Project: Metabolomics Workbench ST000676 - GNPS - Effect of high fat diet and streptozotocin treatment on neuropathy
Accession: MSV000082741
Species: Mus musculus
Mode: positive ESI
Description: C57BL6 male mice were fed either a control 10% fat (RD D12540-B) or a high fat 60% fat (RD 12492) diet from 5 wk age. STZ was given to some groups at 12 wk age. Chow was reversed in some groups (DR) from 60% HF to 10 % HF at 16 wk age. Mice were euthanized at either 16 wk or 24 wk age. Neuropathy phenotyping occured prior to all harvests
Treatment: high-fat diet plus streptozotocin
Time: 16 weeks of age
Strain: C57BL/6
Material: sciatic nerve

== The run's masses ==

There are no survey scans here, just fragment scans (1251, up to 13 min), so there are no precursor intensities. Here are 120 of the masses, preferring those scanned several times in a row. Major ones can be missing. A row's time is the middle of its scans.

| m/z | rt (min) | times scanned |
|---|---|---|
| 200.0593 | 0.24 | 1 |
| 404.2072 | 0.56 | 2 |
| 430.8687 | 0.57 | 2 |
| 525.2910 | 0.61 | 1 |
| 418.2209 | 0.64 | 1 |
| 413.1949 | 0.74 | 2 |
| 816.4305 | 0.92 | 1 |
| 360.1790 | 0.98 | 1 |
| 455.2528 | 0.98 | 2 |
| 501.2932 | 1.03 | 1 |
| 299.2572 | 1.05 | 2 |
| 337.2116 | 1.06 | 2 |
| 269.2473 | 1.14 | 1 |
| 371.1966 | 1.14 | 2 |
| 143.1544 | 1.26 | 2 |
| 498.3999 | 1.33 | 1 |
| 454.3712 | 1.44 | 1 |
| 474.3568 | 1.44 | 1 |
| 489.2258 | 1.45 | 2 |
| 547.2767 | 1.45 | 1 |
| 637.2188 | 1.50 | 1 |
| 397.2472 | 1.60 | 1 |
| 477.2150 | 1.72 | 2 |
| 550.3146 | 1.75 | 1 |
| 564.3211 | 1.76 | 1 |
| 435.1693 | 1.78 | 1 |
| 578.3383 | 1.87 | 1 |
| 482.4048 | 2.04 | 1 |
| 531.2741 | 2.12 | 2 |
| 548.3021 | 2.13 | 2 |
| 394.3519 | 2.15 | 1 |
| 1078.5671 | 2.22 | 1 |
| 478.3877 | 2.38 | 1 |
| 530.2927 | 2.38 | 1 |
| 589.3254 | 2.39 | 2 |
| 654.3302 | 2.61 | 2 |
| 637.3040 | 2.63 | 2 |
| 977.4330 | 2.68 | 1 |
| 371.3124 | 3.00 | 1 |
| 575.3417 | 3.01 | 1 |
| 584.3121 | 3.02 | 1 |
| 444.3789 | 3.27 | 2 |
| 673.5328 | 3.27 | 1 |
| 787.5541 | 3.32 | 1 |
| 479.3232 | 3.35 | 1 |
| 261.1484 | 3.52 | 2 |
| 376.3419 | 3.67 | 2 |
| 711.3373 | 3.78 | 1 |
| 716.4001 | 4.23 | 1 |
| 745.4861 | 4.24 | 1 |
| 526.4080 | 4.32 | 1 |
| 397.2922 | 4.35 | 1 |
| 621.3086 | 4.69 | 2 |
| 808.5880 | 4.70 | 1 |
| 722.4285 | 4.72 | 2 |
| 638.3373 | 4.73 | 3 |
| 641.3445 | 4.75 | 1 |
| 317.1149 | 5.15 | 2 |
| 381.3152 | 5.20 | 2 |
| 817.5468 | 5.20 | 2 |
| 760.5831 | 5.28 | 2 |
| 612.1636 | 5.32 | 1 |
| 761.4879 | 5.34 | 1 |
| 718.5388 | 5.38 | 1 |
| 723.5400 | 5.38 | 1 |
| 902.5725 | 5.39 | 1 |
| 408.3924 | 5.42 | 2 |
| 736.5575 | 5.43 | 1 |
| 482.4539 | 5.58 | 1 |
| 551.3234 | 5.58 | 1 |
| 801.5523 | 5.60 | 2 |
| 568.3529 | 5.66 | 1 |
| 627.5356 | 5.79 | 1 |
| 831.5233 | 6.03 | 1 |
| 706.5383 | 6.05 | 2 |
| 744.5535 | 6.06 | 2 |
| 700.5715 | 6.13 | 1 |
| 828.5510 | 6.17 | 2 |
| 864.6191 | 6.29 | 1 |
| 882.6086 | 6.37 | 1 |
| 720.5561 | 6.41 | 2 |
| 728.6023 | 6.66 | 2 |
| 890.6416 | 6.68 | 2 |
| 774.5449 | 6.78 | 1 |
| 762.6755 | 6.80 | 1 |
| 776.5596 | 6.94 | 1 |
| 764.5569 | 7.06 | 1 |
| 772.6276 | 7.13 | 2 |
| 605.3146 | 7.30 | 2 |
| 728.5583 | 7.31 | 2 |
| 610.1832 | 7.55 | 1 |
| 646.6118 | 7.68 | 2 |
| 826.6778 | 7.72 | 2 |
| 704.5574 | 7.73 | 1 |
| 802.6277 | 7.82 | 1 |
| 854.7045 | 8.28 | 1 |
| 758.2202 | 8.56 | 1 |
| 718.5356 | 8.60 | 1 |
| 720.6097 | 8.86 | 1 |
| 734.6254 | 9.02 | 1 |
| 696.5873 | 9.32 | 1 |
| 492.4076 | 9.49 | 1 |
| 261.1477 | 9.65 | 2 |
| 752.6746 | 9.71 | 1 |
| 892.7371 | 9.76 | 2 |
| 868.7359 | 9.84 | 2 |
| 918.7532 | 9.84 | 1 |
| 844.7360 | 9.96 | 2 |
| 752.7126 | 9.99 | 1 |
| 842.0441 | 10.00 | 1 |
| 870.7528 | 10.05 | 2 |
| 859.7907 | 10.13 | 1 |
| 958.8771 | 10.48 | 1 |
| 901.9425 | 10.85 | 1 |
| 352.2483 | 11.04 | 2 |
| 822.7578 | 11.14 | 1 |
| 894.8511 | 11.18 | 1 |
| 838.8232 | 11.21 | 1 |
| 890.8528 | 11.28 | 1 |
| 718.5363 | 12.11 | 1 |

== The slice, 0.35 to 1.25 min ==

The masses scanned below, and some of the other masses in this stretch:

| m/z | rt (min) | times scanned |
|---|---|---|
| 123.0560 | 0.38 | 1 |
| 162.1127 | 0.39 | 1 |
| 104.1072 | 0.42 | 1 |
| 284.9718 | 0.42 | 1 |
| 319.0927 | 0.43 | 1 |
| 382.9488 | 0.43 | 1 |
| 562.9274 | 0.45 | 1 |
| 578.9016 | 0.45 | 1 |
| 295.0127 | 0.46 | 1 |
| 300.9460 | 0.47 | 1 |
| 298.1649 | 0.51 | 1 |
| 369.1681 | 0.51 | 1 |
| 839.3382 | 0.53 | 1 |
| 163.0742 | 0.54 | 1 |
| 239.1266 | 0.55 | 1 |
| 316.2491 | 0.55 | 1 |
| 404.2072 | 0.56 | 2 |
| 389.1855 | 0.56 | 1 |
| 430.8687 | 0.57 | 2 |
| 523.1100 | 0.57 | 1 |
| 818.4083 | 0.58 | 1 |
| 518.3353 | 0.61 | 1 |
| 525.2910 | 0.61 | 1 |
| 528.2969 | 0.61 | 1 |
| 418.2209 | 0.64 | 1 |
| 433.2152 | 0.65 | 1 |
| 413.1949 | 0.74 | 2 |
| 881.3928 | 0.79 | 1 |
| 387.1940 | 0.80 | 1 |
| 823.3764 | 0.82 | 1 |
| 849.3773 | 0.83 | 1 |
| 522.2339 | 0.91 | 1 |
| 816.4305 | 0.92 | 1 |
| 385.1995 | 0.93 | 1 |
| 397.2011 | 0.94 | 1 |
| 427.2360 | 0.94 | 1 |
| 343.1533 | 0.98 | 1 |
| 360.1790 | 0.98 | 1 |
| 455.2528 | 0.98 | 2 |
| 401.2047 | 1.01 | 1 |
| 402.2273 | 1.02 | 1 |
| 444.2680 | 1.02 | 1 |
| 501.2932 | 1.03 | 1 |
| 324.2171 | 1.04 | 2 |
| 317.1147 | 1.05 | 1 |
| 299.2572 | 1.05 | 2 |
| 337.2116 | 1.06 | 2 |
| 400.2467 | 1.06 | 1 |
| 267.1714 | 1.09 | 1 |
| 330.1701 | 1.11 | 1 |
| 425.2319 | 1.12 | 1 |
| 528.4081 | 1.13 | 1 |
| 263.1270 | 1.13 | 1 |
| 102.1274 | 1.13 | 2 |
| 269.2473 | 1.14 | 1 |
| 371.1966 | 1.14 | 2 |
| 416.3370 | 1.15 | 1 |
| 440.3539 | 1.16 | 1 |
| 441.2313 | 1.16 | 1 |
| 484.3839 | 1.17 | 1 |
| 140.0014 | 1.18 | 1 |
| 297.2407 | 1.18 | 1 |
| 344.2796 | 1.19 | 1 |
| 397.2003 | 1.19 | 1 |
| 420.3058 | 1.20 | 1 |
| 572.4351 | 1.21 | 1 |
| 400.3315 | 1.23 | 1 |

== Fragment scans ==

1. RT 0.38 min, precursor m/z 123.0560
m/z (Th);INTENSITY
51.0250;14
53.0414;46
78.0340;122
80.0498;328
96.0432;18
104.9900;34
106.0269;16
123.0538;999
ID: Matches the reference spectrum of Nicotinamide. Formula C6H6N2O, ion [M+H]+, structure NC(=O)c1cccnc1. Belongs to Organoheterocyclic compounds / Pyridines and derivatives.
Annotated peaks: 123.0538 C6H7N2O+ precursor | 96.0432 C5H6NO+ (loss of HCN) | 80.0498 C5H6N+ (loss of HNCO) | 78.0340 C5H4N+ (loss of CH3NO)

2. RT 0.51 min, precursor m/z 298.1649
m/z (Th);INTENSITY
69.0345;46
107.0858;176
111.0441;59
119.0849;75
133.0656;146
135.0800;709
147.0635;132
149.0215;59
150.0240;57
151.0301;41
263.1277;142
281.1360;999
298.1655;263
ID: C15H24NO5+; most likely C15H20O5 as [M+NH4]+. No structure assigned.
Annotated peaks: 298.1655 C15H24NO5+ precursor | 281.1360 C15H21O5+ (loss of NH3) | 263.1277 C15H19O4+ (loss of H2O + NH3) | 135.0800 C9H11O+ | 133.0656 C9H9O+ | 119.0849 C9H11+ | 111.0441 C6H7O2+ | 107.0858 C8H11+ | 69.0345 C4H5O+

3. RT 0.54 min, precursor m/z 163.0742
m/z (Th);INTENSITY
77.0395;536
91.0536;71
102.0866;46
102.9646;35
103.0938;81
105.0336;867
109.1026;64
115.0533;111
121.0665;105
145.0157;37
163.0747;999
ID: Composition C10H11O2+; not identified further. Possibly formed in the source.
Annotated peaks: 163.0747 C10H11O2+ precursor | 115.0533 C9H7+ (loss of CH4O2) | 105.0336 C7H5O+ (loss of C3H6O) | 91.0536 C7H7+ (loss of C3H4O2) | 77.0395 C6H5+ (loss of C4H6O2)

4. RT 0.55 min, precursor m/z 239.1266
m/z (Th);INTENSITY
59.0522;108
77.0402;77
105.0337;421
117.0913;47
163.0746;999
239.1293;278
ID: C13H19O4+; most likely C13H18O4 as [M+H]+. No structure assigned.
Annotated peaks: 239.1293 C13H19O4+ precursor | 163.0746 C10H11O2+ (loss of C3H8O2) | 117.0913 C6H13O2+ | 105.0337 C7H5O+

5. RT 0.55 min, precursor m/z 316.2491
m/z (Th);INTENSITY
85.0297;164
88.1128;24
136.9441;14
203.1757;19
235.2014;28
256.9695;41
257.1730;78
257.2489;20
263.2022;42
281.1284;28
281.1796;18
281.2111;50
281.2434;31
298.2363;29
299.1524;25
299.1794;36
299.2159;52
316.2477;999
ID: [M+H]+ of CAR 10:0, C17H33NO4 (rule-based lipid annotation).
Annotated peaks: 316.2477 C17H34NO4+ precursor | 298.2363 C17H32NO3+ (loss of H2O) | 281.2111 C17H29O3+ (loss of H2O + NH3) | 263.2022 C17H27O2+ (loss of 2 H2O + NH3) | 257.2489 C16H33O2+ (loss of CHNO2) | 257.1730 C14H25O4+ (loss of C3H9N) | 88.1128 C5H14N+

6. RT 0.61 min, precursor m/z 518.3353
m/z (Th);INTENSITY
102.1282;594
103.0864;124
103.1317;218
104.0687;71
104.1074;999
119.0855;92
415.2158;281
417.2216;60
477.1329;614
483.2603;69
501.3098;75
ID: Small ions: 119.0855 C9H11+, 104.1074 C5H14NO+, 103.0864 C4H11N2O+, 102.1282 C6H16N+. Often a marker: 104.1074 (choline); isomers are possible. Formula: undetermined. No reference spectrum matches.

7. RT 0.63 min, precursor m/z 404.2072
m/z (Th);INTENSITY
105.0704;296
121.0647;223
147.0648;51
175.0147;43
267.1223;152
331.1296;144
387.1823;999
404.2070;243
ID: C22H30NO6+; most likely C22H26O6 as [M+NH4]+. No structure assigned.
Ranked candidates for C22H26O6 [M+NH4]+: Cc1ccc(C2OC3COC(c4ccc(C)cc4)OC3C(C(O)CO)O2)cc1 47% | Cc1cccc(C2OC3COC(c4cccc(C)c4)OC3C(C(O)CO)O2)c1 6% | Cc1ccccc1C1OC2COC(c3ccccc3C)OC2C(C(O)CO)O1 5% | Cc1ccc(C2OCC(C3OC(c4ccc(C)cc4)OC3C(O)CO)O2)cc1 4% | other 38%
Annotated peaks: 404.2070 C22H30NO6+ precursor | 387.1823 C22H27O6+ (loss of NH3) | 267.1223 C14H19O5+ | 147.0648 C6H11O4+ | 121.0647 C8H9O+ | 105.0704 C8H9+

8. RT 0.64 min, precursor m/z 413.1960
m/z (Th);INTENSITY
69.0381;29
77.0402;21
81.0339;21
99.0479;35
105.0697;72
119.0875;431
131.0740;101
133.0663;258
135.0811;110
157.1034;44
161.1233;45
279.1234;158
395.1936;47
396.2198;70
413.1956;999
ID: Best ion formula, uncertain: C22H30NaO6+. A better scan would help confirm this.

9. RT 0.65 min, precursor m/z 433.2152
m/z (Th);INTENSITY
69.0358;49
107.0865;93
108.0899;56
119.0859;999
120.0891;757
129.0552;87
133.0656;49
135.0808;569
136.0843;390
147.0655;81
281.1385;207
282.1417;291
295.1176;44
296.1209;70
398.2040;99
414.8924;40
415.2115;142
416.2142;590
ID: Small ions: 135.0808 C9H11O+, 129.0552 C6H9O3+, 119.0859 C9H11+, 107.0865 C8H11+. Formula: undetermined. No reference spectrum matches.

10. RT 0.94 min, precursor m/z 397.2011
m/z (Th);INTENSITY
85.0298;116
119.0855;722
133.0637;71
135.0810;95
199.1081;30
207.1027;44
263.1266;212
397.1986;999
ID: Composition C24H29O5+; not identified further.
Ranked candidates for C24H30O6 [M+H-H2O]+: Dimethyldibenzylidene sorbitol, Cc1ccc(C2OC3COC(c4ccc(C)c(C)c4)OC3C(C(O)CO)O2)cc1C 21% | Cc1ccc(C)c(C2OC3COC(c4cc(C)ccc4C)OC3C(C(O)CO)O2)c1 4% | other 75%
Annotated peaks: 397.1986 C24H29O5+ precursor | 263.1266 C15H19O4+ | 207.1027 C12H15O3+ | 135.0810 C9H11O+ | 133.0637 C9H9O+ | 119.0855 C9H11+

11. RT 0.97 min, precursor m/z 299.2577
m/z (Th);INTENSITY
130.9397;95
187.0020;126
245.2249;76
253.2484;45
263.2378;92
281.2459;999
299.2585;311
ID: C18H35O3+; most likely C18H34O3 as [M+H]+. No structure assigned. Likely class: Fatty Acyls.
Ranked candidates for C18H34O3 [M+H]+: 10-Oxooctadecanoic acid, CCCCCCCCC(=O)CCCCCCCCC(=O)O 16% | FA 18:1+1O, CCCCCCCCC1OC1CCCCCCCC(=O)O 7% | 9-Oxooctadecanoic acid, CCCCCCCCCC(=O)CCCCCCCC(=O)O 4% | 8-oxo-octadecanoic acid, CCCCCCCCCCC(=O)CCCCCCC(=O)O 4% | other 69%
Annotated peaks: 299.2585 C18H35O3+ precursor | 281.2459 C18H33O2+ (loss of H2O) | 263.2378 C18H31O+ (loss of 2 H2O) | 245.2249 C18H29+ (loss of 3 H2O)

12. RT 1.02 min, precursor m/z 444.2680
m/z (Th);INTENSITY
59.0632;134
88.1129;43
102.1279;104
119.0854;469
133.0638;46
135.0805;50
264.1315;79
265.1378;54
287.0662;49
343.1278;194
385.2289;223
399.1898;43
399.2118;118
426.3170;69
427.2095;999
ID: Losses from the precursor: C2H7N to 399.2118. Small ions: 119.0854 C9H11+, 102.1279 C6H16N+. Formula: undetermined. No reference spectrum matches.

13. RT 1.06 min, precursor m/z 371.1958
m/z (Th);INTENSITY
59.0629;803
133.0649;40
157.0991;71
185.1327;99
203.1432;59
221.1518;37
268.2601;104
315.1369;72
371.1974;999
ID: Composition C21H27N2O4+; not identified further. Another ion of the same compound would help confirm this.

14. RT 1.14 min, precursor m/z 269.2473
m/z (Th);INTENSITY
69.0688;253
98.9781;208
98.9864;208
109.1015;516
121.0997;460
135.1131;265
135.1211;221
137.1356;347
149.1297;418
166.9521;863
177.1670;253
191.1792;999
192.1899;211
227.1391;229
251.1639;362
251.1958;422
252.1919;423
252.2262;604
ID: Small ions: 109.1015 C8H13+, 69.0688 C5H9+. Formula: undetermined. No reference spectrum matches.

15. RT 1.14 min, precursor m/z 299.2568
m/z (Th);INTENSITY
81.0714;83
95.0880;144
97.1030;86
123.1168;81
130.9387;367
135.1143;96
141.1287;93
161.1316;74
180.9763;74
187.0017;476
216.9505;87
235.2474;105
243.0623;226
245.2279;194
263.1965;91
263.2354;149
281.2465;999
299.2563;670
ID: C18H35O3+; most likely C18H34O3 as [M+H]+. No structure assigned. A better scan would help confirm this.
Ranked candidates for C18H34O3 [M+H]+: 10-Oxooctadecanoic acid, CCCCCCCCC(=O)CCCCCCCCC(=O)O 10% | 12-Oxooctadecanoic acid, CCCCCCC(=O)CCCCCCCCCCC(=O)O 6% | 4-Oxooctadecanoic acid, CCCCCCCCCCCCCCC(=O)CCC(=O)O 3% | other 81%
Annotated peaks: 299.2563 C18H35O3+ precursor | 281.2465 C18H33O2+ (loss of H2O) | 263.2354 C18H31O+ (loss of 2 H2O) | 245.2279 C18H29+ (loss of 3 H2O) | 161.1316 C12H17+ | 123.1168 C9H15+

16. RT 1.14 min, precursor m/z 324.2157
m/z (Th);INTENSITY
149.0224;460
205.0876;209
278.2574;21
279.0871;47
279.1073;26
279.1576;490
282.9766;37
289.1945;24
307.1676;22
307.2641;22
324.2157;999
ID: Best ion formula, uncertain: C18H30NO4+. A better scan would help confirm this.
Annotated peaks: 324.2157 C18H30NO4+ precursor | 279.1576 C16H23O4+ (loss of C2H7N) | 149.0224 C8H5O3+

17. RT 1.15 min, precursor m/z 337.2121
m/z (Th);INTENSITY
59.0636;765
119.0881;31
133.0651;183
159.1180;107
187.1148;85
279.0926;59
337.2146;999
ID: Elutes with scan 11, and together they fit one molecule, C18H34O3, as [M+H]+ there and [M+K]+ here. That would make the ion C18H34KO3+.

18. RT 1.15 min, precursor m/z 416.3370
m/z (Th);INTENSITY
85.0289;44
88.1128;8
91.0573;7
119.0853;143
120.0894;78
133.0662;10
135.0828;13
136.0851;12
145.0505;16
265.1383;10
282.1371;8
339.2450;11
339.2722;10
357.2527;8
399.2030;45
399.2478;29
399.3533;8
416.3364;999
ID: Composition C23H46NO5+; not identified further.
Annotated peaks: 416.3364 C23H46NO5+ precursor | 145.0505 C6H9O4+ | 119.0853 C9H11+ | 88.1128 C5H14N+ | 85.0289 C4H5O2+

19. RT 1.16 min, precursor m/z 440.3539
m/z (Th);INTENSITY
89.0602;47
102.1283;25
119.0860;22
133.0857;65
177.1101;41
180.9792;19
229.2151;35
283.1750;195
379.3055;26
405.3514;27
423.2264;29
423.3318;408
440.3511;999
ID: Small ions: 119.0860 C9H11+, 102.1283 C6H16N+, 89.0602 C4H9O2+. Formula: undetermined. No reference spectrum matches.

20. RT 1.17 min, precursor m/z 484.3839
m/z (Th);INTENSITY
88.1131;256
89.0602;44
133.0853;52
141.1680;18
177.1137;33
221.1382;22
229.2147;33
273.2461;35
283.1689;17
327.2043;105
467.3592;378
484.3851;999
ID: Composition C24H54NO8+; not identified further. Likely class: Organooxygen compounds.
Annotated peaks: 484.3851 C24H54NO8+ precursor | 467.3592 C24H51O8+ (loss of NH3) | 229.2147 C14H29O2+ | 221.1382 C10H21O5+ | 133.0853 C6H13O3+ | 89.0602 C4H9O2+

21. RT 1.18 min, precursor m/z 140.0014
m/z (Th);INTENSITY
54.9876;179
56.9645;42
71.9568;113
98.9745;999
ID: Reads as inorganic or metal-containing ion.

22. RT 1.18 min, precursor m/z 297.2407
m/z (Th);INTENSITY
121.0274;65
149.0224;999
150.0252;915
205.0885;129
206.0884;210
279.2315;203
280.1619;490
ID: Best ion formula, uncertain: C18H33O3+. This spectrum alone may not be enough to confirm it.

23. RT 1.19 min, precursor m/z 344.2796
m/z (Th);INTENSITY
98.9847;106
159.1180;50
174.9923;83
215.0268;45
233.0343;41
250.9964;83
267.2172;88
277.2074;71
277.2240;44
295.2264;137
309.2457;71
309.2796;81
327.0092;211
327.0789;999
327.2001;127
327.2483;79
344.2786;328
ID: Best ion formula, uncertain: C19H38NO4+. A better scan would help confirm this. Much of the strong signal is not assigned to this ion.

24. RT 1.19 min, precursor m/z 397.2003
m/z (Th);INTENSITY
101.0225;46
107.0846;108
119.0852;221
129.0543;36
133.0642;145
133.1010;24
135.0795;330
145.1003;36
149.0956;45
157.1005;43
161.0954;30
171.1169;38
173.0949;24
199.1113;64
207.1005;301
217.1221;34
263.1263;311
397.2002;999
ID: Best ion formula, uncertain: C24H29O5+.
Ranked candidates for C24H30O6 [M+H-H2O]+: Dimethyldibenzylidene sorbitol, Cc1ccc(C2OC3COC(c4ccc(C)c(C)c4)OC3C(C(O)CO)O2)cc1C 10% | Cc1cc(C)cc(C2OC3COC(c4cc(C)cc(C)c4)OC3C(C(O)CO)O2)c1 3% | other 87%
Annotated peaks: 397.2002 C24H29O5+ precursor | 263.1263 C15H19O4+ | 217.1221 C14H17O2+ | 207.1005 C12H15O3+ | 199.1113 C14H15O+ | 173.0949 C12H13O+ | 171.1169 C13H15+ | 161.0954 C11H13O+ | 157.1005 C12H13+ | 149.0956 C10H13O+ | 145.1003 C11H13+ | 135.0795 C9H11O+ | 133.1010 C10H13+ | 133.0642 C9H9O+ | 129.0543 C6H9O3+ | 119.0852 C9H11+ | 107.0846 C8H11+ | 101.0225 C4H5O3+

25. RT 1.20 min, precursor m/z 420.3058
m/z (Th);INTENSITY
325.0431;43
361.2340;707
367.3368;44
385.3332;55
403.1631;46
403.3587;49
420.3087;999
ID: C23H43NNaO4+; most likely C23H43NO4 as [M+Na]+. No structure assigned. Likely class: Fatty Acyls.
Annotated peaks: 420.3087 C23H43NNaO4+ precursor | 361.2340 C20H34NaO4+ (loss of C3H9N)

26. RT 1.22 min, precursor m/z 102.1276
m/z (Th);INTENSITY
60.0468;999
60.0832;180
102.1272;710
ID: Best ion formula, uncertain: C6H16N+. Much of the strong signal is not assigned to this ion.

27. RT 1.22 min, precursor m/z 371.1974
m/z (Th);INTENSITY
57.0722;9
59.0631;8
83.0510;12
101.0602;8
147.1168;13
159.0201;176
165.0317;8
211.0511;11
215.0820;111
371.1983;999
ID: Small ions: 147.1168 C11H15+. Ranked ion formulas (unconfirmed): C19H32O5P+ 0.22. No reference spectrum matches.

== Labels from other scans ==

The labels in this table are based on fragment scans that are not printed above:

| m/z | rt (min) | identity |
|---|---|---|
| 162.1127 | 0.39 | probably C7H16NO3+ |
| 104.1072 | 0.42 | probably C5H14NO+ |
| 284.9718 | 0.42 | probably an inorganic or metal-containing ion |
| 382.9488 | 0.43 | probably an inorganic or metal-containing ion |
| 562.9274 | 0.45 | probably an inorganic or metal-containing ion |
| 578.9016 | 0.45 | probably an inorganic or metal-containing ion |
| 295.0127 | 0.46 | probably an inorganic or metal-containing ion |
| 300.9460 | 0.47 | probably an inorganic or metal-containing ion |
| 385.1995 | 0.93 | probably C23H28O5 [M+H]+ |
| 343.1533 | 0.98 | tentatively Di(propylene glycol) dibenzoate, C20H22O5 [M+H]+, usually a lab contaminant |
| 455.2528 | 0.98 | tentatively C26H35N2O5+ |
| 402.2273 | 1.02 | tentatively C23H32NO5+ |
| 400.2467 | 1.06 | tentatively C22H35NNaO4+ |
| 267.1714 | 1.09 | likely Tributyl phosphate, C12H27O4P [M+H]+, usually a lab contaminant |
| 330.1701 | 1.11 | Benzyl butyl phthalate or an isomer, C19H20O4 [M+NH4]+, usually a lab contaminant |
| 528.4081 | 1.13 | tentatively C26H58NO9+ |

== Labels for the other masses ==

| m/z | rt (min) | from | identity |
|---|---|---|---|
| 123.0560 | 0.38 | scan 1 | putatively Nicotinamide, C6H6N2O [M+H]+ |
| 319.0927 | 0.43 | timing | probably [M+K]+ of the molecule that gives 298.1649 (C15H20O5) |
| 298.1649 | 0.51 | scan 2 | probably C15H20O5 [M+NH4]+ |
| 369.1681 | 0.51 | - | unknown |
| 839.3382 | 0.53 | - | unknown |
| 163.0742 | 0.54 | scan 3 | C10H11O2+ |
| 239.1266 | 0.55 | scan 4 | probably C13H18O4 [M+H]+ |
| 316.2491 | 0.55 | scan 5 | CAR 10:0, C17H33NO4 [M+H]+ |
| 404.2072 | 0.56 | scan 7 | probably C22H26O6 [M+NH4]+ |
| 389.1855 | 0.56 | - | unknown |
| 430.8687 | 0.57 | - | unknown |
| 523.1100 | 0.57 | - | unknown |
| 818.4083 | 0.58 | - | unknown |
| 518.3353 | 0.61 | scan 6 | unknown |
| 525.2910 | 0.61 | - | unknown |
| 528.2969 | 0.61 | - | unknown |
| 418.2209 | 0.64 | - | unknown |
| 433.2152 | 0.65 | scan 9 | unknown |
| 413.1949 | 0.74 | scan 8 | tentatively C22H30NaO6+ |
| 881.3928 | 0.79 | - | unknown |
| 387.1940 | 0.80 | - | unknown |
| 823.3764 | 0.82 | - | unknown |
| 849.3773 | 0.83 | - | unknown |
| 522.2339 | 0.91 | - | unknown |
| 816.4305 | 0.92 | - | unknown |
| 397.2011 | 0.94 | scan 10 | C24H29O5+ |
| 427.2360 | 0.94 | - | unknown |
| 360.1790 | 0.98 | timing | probably [M+NH4]+ of the molecule that gives 343.1533 (tentatively Di(propylene glycol) dibenzoate), usually a lab contaminant |
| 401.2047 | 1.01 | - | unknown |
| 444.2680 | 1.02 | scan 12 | unknown |
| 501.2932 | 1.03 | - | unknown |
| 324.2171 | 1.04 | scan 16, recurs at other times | tentatively C18H30NO4+ (perhaps background, or a peak's tail) |
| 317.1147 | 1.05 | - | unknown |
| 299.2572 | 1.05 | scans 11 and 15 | probably C18H34O3 [M+H]+ |
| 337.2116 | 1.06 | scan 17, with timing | probably [M+K]+ of the molecule that gives 299.2572 (C18H34O3) |
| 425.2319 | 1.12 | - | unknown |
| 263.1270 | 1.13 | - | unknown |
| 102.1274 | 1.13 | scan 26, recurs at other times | tentatively C6H16N+ (the spectrum may be mixed) (perhaps background, or a peak's tail) |
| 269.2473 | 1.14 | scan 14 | unknown |
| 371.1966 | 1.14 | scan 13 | probably C21H27N2O4+ |
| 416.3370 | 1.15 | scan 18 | C23H46NO5+ |
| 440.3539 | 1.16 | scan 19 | unknown |
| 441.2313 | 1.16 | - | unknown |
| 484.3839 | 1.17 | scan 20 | C24H54NO8+ |
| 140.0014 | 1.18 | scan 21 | probably an inorganic or metal-containing ion |
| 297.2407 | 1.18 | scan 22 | tentatively C18H33O3+ |
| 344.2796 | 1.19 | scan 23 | tentatively C19H38NO4+ (the spectrum may be mixed) |
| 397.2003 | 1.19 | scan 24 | tentatively C24H29O5+ |
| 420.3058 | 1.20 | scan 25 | probably C23H43NO4 [M+Na]+ |
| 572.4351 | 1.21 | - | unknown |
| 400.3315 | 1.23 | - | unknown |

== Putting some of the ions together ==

- At 0.51 min, 2 masses probably come from one molecule, C15H20O5: 298.1649 [M+NH4]+ and 319.0927 [M+K]+.
- At 0.98 min, 2 masses probably come from one molecule, tentatively Di(propylene glycol) dibenzoate (C20H22O5), usually a lab contaminant: 343.1533 [M+H]+ and 360.1790 [M+NH4]+.
- At 1.05 min, 2 masses probably come from one molecule, C18H34O3: 299.2572 [M+H]+ and 337.2116 [M+K]+.